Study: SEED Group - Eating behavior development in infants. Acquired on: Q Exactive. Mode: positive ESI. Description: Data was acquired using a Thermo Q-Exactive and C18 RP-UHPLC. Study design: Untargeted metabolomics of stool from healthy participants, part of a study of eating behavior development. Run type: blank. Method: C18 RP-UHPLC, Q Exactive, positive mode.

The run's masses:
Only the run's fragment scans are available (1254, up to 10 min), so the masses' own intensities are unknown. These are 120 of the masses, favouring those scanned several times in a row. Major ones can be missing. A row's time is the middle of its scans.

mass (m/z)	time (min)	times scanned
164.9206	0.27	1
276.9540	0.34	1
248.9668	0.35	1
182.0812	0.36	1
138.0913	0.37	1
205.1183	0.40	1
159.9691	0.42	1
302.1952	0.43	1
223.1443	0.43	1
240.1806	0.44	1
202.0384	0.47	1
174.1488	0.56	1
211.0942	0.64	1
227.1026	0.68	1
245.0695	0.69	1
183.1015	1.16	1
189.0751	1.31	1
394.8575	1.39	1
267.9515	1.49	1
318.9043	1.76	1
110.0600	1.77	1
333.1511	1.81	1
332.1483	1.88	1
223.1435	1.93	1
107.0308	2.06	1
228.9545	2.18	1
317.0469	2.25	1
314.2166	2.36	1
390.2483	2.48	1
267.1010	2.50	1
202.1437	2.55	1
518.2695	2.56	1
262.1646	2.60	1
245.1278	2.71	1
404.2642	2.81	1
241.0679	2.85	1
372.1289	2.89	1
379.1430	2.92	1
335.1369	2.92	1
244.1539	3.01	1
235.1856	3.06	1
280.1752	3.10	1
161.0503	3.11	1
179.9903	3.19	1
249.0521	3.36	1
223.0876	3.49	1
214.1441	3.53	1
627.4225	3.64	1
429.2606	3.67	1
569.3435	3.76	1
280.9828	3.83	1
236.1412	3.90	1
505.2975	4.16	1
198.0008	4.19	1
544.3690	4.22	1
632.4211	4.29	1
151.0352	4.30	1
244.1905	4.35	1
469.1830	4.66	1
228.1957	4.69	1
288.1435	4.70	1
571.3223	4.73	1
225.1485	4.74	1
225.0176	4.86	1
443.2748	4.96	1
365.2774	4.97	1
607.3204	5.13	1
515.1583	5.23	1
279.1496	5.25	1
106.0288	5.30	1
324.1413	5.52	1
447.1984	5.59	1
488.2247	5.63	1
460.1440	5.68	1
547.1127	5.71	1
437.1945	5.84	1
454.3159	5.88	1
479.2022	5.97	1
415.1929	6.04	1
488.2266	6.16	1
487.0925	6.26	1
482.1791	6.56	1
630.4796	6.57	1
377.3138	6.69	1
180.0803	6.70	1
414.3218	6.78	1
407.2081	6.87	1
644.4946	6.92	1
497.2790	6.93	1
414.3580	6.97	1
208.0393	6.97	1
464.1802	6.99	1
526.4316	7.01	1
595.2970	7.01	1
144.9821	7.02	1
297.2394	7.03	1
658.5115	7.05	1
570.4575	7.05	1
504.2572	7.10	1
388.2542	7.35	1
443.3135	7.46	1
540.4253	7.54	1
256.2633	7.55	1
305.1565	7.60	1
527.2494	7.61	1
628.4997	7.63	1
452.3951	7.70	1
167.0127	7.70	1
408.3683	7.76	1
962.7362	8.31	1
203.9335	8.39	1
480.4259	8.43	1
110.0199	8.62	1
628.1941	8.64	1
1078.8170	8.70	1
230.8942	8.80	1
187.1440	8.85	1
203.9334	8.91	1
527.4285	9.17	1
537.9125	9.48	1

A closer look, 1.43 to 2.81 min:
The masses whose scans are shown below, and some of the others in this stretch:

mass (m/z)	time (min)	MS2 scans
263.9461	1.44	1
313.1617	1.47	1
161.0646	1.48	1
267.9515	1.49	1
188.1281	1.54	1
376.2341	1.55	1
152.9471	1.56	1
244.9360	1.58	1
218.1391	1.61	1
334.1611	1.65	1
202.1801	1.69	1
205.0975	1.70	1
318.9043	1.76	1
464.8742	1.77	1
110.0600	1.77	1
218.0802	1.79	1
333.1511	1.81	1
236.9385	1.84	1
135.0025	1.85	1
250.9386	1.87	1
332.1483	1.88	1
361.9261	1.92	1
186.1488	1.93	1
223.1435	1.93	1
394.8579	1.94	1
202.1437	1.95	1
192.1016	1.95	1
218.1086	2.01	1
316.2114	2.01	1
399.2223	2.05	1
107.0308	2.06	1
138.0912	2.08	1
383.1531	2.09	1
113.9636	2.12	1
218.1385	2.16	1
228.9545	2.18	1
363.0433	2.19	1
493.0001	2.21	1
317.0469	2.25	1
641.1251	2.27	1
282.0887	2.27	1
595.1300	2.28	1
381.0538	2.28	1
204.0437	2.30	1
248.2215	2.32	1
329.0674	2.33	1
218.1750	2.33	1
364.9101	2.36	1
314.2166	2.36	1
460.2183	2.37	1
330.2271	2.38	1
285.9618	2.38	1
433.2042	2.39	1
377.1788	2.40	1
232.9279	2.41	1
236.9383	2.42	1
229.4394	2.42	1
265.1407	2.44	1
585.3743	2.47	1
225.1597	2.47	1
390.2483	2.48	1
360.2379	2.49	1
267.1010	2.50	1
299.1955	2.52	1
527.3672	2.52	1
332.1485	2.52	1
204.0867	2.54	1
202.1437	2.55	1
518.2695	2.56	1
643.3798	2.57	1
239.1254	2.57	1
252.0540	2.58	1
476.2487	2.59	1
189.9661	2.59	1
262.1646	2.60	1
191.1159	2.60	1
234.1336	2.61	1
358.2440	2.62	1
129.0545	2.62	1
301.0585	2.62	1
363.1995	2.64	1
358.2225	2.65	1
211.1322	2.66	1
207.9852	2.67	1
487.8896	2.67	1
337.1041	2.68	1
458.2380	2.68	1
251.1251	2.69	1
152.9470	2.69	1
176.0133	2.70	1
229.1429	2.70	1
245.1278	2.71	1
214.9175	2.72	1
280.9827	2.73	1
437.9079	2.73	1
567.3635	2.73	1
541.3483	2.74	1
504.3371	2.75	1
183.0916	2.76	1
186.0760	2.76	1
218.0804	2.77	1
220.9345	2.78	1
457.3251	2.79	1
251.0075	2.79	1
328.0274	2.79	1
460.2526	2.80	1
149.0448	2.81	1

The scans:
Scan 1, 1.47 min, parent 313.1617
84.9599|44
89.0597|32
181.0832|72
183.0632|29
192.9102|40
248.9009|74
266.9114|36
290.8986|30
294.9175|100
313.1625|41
Small ions: 89.0597 C4H9O2+. Possible markers: 89.0597 (polyethylene glycol unit). No formula scored well. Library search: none.

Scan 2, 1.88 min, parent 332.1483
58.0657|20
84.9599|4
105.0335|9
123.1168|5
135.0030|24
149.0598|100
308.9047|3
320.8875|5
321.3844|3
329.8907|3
The ion is C18H22NO5+. Likely class: Benzene and substituted derivatives.
Annotated peaks: 105.0335 C7H5O+; 123.1168 C9H15+; 149.0598 C9H9O2+ (loss of C9H13NO3)

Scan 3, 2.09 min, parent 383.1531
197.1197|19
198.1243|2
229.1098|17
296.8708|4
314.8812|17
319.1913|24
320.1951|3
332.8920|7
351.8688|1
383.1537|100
Formula candidates: C20H23N4O2S+ 0.24. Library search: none.

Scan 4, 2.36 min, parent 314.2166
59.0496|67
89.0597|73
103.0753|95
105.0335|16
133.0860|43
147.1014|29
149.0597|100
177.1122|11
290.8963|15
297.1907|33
[M+NH4]+ of C13H28O7, probably hexaethylene glycol monomethyl ether, COCCOCCOCCOCCOCCOCCO.
Annotated peaks: 59.0496 C3H7O+; 89.0597 C4H9O2+; 103.0753 C5H11O2+ from *CCOCCOC; 105.0335 C7H5O+; 133.0860 C6H13O3+; 147.1014 C7H15O3+ from *CCOCCOCCOC; 149.0597 C9H9O2+; 297.1907 C13H29O7+ (loss of NH3)
Possible structures for C13H28O7 [M+NH4]+ (probability): 0.72 hexaethylene glycol monomethyl ether, COCCOCCOCCOCCOCCOCCO; 0.28 not listed

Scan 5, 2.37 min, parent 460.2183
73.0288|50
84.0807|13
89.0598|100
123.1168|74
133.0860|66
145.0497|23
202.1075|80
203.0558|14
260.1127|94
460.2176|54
Ion formula probably C21H34NO10+.
Annotated peaks: 73.0288 C3H5O2+; 84.0807 C5H10N+; 89.0598 C4H9O2+; 123.1168 C9H15+; 133.0860 C6H13O3+; 145.0497 C6H9O4+; 202.1075 C9H16NO4+; 203.0558 C8H11O6+; 260.1127 C11H18NO6+; 460.2176 C21H34NO10+ precursor

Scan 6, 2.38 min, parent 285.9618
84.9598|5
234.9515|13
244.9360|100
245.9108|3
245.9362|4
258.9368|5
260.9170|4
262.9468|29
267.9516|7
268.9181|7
Likely inorganic or metal-containing ion.

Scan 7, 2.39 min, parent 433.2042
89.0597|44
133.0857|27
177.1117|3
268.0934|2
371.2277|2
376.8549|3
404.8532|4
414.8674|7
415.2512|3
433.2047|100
Ion formula probably C18H34NaO10+. This ion alone may not settle the call.
Annotated peaks: 89.0597 C4H9O2+; 133.0857 C6H13O3+; 177.1117 C8H17O4+; 433.2047 C18H34NaO10+ precursor

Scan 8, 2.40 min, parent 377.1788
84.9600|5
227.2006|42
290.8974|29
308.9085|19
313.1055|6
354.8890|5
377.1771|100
The ion is C15H30NaO9+. A better scan would help confirm this.

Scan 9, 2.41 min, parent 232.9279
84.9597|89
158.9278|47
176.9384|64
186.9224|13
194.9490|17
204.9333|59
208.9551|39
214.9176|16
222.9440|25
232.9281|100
Likely inorganic or metal-containing ion.

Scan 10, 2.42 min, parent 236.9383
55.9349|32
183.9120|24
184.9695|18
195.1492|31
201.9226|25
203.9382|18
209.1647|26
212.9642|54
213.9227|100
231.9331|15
Likely inorganic or metal-containing ion.

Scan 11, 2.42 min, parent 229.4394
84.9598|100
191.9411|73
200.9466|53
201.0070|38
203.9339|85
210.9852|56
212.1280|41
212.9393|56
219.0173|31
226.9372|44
No formula scored well. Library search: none.

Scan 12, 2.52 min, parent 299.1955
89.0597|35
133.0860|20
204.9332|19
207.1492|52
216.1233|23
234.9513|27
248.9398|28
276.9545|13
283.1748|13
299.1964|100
Small ions: 133.0860 C6H13O3+, 89.0597 C4H9O2+. Possible markers: 133.0860 (polyethylene glycol unit), 89.0597 (polyethylene glycol unit). No formula scored well. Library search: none.

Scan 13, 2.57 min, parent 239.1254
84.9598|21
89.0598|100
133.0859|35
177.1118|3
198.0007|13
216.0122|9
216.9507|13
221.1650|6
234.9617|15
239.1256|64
Ion formula probably C11H20NaO4+. This spectrum alone may not be enough to confirm it.
Annotated peaks: 89.0598 C4H9O2+ (loss of C7H11NaO2); 133.0859 C6H13O3+ (loss of C5H7NaO); 239.1256 C11H20NaO4+ precursor

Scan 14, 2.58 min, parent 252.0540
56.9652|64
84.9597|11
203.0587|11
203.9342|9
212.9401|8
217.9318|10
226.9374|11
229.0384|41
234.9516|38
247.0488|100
Reads as calcium adduct ion (CaC10H14NO4+).

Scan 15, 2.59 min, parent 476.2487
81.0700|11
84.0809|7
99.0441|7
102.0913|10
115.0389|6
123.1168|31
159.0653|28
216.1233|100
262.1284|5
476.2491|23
Formula candidates: C22H38NO10+ 0.85. Under C22H38NO10+: fragments: 262.1284 C11H20NO6+, 216.1233 C10H18NO4+, 159.0653 C7H11O4+, 123.1168 C9H15+, 115.0389 C5H7O3+, 99.0441 C5H7O2+, 81.0700 C6H9+. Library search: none.

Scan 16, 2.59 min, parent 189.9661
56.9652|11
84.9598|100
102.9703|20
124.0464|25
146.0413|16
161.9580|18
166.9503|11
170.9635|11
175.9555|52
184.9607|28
Likely inorganic or metal-containing ion.

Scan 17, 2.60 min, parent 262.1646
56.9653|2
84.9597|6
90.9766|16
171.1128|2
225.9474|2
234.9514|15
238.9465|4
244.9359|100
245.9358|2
Ion formula probably C12H24NO5+. A better scan would help confirm this.

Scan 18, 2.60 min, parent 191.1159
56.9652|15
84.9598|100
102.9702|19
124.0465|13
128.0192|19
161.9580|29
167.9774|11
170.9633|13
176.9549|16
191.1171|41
No formula scored well. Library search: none.

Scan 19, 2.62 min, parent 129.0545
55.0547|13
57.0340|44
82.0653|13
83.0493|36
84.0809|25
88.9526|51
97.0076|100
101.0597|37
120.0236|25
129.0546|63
Neutral losses: CO to 101.0597, CH2O2 to 83.0493, C2H2O3 to 55.0547. Small ions: 101.0597 C5H9O2+, 83.0493 C5H7O+, 57.0340 C3H5O+, 55.0547 C4H7+. No formula scored well. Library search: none.

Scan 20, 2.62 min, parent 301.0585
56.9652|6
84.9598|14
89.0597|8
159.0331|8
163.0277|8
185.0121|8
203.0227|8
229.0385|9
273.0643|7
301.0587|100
Likely metal adduct ion.

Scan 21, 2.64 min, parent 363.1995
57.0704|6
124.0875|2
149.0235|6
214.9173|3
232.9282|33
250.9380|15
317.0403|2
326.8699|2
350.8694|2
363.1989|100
The ion is C15H32NaO8+. This ion alone may not settle the call.

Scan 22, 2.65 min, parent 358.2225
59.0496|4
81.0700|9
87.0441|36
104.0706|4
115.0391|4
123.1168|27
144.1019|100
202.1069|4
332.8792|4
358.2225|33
Ion C18H32NO6+, likely [M+H]+ of C18H31NO6; structure open.
Annotated peaks: 59.0496 C3H7O+; 81.0700 C6H9+; 87.0441 C4H7O2+; 115.0391 C5H7O3+; 123.1168 C9H15+; 144.1019 C7H14NO2+; 358.2225 C18H32NO6+ precursor

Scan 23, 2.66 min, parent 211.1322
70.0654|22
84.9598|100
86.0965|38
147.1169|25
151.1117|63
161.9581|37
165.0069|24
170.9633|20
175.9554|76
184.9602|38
Neutral losses: C2H4O2 to 151.1117, CH2O2 + H2O to 147.1169. Small ions: 147.1169 C11H15+, 86.0965 C5H12N+. Possible markers: 86.0965 (leucine or isoleucine immonium). No formula scored well. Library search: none.

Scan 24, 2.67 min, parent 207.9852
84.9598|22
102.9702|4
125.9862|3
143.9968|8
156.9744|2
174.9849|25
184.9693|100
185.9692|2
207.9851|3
Likely inorganic or metal-containing ion.

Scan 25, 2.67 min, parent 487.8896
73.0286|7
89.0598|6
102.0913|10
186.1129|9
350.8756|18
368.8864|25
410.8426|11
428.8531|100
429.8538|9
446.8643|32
Likely inorganic or metal-containing ion.

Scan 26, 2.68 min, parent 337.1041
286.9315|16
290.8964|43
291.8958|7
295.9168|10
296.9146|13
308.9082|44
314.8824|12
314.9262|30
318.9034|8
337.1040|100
The ion is C18H18NaO5+. This ion alone may not settle the call. Much of the strong signal is not assigned to this ion.

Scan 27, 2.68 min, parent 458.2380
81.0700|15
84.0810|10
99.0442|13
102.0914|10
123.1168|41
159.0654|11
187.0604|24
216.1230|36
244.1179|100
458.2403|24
Formula candidates: C22H36NO9+ 0.73. Under C22H36NO9+: peaks explained: 244.1179 C11H18NO5+, 216.1230 C10H18NO4+, 187.0604 C8H11O5+, 159.0654 C7H11O4+, 123.1168 C9H15+, 99.0442 C5H7O2+, 81.0700 C6H9+. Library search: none.

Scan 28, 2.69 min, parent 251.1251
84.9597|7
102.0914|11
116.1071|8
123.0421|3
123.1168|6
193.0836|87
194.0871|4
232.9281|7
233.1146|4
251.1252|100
Ion formula probably C12H20NaO4+.
Annotated peaks: 123.1168 C9H15+ (loss of C3H5NaO4); 193.0836 C9H14NaO3+ (loss of C3H6O); 233.1146 C12H18NaO3+ (loss of H2O); 251.1252 C12H20NaO4+ precursor

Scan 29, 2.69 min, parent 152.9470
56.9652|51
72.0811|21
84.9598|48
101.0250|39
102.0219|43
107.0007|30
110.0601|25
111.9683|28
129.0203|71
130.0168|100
No formula scored well. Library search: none.

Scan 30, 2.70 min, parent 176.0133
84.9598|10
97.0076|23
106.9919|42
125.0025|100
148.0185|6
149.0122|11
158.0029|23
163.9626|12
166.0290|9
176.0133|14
Reads as calcium adduct ion (CaC6H6N3O+).

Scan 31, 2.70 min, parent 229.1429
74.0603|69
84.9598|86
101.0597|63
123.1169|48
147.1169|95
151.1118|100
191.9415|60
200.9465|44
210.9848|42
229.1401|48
Small ions: 151.1118 C10H15O+, 123.1169 C9H15+, 101.0597 C5H9O2+. No formula scored well. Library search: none.

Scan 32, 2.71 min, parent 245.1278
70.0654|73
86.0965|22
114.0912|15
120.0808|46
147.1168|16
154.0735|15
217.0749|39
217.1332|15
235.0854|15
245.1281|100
Tentatively cyclo(L-Phe-D-Pro), O=C1NC(Cc2ccccc2)C(=O)N2CCCC12 or a related isomer (C14H16N2O2, [M+H]+). Likely class: Carboxylic acids and derivatives.
Annotated peaks: 70.0654 C4H8N+ (loss of C10H9NO2); 86.0965 C5H12N+ (loss of C9H5NO2); 114.0912 C6H12NO+ (loss of C8H5NO); 120.0808 C8H10N+ (loss of C6H7NO2); 147.1168 C11H15+ (loss of C3H2N2O2); 154.0735 C7H10N2O2+•; 217.1332 C13H17N2O+ (loss of CO); 245.1281 C14H17N2O2+ precursor

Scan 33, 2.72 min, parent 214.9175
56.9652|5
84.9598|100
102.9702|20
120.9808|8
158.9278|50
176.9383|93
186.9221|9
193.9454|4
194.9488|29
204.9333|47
Likely inorganic or metal-containing ion.

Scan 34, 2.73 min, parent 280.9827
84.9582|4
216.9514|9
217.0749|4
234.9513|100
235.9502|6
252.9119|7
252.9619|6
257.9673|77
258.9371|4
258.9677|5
Likely inorganic or metal-containing ion.

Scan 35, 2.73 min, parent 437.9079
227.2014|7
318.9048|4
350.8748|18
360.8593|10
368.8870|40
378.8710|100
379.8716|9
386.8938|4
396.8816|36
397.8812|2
Likely inorganic or metal-containing ion.

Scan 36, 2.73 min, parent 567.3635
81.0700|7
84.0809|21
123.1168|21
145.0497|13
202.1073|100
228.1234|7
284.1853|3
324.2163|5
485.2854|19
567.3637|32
Ion C30H51N2O8+, likely [M+H]+ of C30H50N2O8; structure open.
Annotated peaks: 81.0700 C6H9+; 84.0809 C5H10N+; 123.1168 C9H15+; 145.0497 C6H9O4+; 202.1073 C9H16NO4+; 228.1234 C11H18NO4+; 324.2163 C18H30NO4+; 485.2854 C24H41N2O8+ (loss of C6H10); 567.3637 C30H51N2O8+ precursor

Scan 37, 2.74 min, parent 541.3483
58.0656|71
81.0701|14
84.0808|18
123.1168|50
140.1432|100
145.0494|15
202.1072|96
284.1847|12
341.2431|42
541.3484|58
Ion C28H49N2O8+, likely [M+H]+ of C28H48N2O8; structure open.
Annotated peaks: 58.0656 C3H8N+; 81.0701 C6H9+; 84.0808 C5H10N+; 123.1168 C9H15+; 140.1432 C9H18N+; 145.0494 C6H9O4+; 202.1072 C9H16NO4+; 284.1847 C15H26NO4+; 341.2431 C18H33N2O4+; 541.3484 C28H49N2O8+ precursor
Possible structures for C28H48N2O8 [M+H]+ (probability): 0.16 CC1(C)CC(OC(=O)CCC(=O)OCCOC(=O)CCC(=O)OC2CC(C)(C)NC(C)(C)C2)CC(C)(C)N1 (in silico); 0.84 not listed

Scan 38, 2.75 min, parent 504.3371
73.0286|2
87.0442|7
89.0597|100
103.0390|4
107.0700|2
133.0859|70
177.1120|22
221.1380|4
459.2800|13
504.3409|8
Tentatively CCOCCOCCOCCOCCOCCOCCOCCOCCOCCOCCO (C22H46O11, [M+NH4]+). Likely class: Organooxygen compounds.
Annotated peaks: 87.0442 C4H7O2+; 89.0597 C4H9O2+; 103.0390 C4H7O3+; 133.0859 C6H13O3+; 177.1120 C8H17O4+; 221.1380 C10H21O5+; 459.2800 C20H43O11+ (loss of C2H7N); 504.3409 C22H50NO11+ precursor
Possible structures for C22H46O11 [M+NH4]+ (probability): 0.64 CCOCCOCCOCCOCCOCCOCCOCCOCCOCCOCCO; 0.03 OCCOCCOCCOCCOCCCCOCCOCCOCCOCCOCCO; 0.33 not listed

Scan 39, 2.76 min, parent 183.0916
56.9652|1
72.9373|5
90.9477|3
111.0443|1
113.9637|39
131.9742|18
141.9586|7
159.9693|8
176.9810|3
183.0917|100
Likely inorganic or metal-containing ion.

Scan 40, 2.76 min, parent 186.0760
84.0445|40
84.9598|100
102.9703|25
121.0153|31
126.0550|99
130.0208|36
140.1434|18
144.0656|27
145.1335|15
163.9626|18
The ion is C8H12NO4+.

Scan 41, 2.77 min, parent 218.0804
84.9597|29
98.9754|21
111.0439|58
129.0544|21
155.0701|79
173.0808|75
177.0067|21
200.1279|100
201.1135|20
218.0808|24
No formula scored well. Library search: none.

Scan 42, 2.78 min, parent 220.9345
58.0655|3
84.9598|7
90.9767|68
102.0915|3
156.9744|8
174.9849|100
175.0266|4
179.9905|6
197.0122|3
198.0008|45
Likely inorganic or metal-containing ion.

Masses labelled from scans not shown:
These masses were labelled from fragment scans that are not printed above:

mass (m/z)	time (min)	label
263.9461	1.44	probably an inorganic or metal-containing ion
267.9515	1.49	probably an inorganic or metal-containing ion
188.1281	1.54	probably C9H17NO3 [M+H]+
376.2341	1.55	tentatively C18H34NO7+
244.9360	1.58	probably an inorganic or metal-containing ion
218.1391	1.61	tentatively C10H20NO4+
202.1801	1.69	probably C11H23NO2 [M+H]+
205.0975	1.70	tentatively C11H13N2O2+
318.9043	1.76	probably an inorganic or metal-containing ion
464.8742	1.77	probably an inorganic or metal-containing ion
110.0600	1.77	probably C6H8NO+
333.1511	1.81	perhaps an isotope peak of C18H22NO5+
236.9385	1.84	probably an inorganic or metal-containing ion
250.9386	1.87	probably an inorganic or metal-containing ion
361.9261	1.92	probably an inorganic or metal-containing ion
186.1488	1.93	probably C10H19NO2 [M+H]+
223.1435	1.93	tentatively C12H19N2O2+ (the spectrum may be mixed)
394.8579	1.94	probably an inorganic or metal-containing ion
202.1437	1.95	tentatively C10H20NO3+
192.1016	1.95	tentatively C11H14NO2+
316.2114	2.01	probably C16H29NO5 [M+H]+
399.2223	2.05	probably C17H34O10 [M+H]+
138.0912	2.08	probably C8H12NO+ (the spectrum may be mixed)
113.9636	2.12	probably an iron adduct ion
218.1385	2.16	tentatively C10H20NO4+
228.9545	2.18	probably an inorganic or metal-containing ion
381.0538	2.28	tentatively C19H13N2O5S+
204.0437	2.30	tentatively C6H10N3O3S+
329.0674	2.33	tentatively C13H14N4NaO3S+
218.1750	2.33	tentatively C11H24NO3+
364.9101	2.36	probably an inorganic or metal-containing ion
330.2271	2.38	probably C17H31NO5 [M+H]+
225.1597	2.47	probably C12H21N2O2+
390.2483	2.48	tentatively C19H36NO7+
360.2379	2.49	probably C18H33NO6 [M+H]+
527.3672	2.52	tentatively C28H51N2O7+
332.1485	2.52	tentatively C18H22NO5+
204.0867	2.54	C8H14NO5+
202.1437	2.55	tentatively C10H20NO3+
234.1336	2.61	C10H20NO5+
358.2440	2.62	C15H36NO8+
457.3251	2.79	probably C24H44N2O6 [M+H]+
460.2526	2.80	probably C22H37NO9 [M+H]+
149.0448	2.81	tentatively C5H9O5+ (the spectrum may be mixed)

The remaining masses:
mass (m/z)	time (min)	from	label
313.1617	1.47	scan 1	no label
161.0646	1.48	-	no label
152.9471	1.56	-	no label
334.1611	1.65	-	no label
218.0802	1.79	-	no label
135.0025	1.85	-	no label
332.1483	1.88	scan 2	C18H22NO5+
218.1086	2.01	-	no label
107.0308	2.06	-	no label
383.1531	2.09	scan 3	no label
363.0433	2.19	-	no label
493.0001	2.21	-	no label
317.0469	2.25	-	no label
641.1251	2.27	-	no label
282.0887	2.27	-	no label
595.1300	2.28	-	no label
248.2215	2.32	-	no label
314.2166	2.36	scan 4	likely hexaethylene glycol monomethyl ether, C13H28O7 [M+NH4]+, usually a lab contaminant
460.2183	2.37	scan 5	tentatively C21H34NO10+
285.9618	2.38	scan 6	probably an inorganic or metal-containing ion
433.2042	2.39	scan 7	tentatively C18H34NaO10+
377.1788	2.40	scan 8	probably C15H30NaO9+
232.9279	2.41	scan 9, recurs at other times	probably an inorganic or metal-containing ion (perhaps background, or a peak's tail)
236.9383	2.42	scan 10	probably an inorganic or metal-containing ion
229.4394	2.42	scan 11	no label
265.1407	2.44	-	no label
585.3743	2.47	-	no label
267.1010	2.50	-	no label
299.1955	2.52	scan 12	no label
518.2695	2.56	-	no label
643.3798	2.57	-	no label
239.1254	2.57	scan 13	tentatively C11H20NaO4+
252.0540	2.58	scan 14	probably a calcium adduct ion
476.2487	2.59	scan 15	no label
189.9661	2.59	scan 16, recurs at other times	probably an inorganic or metal-containing ion (perhaps background, or a peak's tail)
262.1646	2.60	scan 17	tentatively C12H24NO5+
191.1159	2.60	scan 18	no label
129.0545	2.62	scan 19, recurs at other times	no label (perhaps background, or a peak's tail)
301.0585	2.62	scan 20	probably a metal adduct ion
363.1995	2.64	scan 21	probably C15H32NaO8+
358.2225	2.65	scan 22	probably C18H31NO6 [M+H]+
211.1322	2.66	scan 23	no label
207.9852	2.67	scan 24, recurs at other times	probably an inorganic or metal-containing ion (perhaps background, or a peak's tail)
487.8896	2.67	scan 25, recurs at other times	probably an inorganic or metal-containing ion (perhaps background, or a peak's tail)
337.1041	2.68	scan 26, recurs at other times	probably C18H18NaO5+ (the spectrum may be mixed) (perhaps background, or a peak's tail)
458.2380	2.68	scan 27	no label
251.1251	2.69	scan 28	tentatively C12H20NaO4+
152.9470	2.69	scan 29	no label
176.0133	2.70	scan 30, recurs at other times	probably a calcium adduct ion (perhaps background, or a peak's tail)
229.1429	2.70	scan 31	no label
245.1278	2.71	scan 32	tentatively cyclo(L-Phe-D-Pro) or an isomer, C14H16N2O2 [M+H]+
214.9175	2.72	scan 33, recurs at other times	probably an inorganic or metal-containing ion (perhaps background, or a peak's tail)
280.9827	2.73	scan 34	probably an inorganic or metal-containing ion
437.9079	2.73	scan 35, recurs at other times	probably an inorganic or metal-containing ion (perhaps background, or a peak's tail)
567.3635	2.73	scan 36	probably C30H50N2O8 [M+H]+
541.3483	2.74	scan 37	probably C28H48N2O8 [M+H]+
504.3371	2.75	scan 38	tentatively CCOCCOCCOCCOCCOCCOCCOCCOCCOCCOCCO, C22H46O11 [M+NH4]+, usually a lab contaminant
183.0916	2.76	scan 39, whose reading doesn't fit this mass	no label
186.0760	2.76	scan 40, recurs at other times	probably C8H12NO4+ (perhaps background, or a peak's tail)
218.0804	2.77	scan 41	no label
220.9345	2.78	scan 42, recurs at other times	probably an inorganic or metal-containing ion (perhaps background, or a peak's tail)
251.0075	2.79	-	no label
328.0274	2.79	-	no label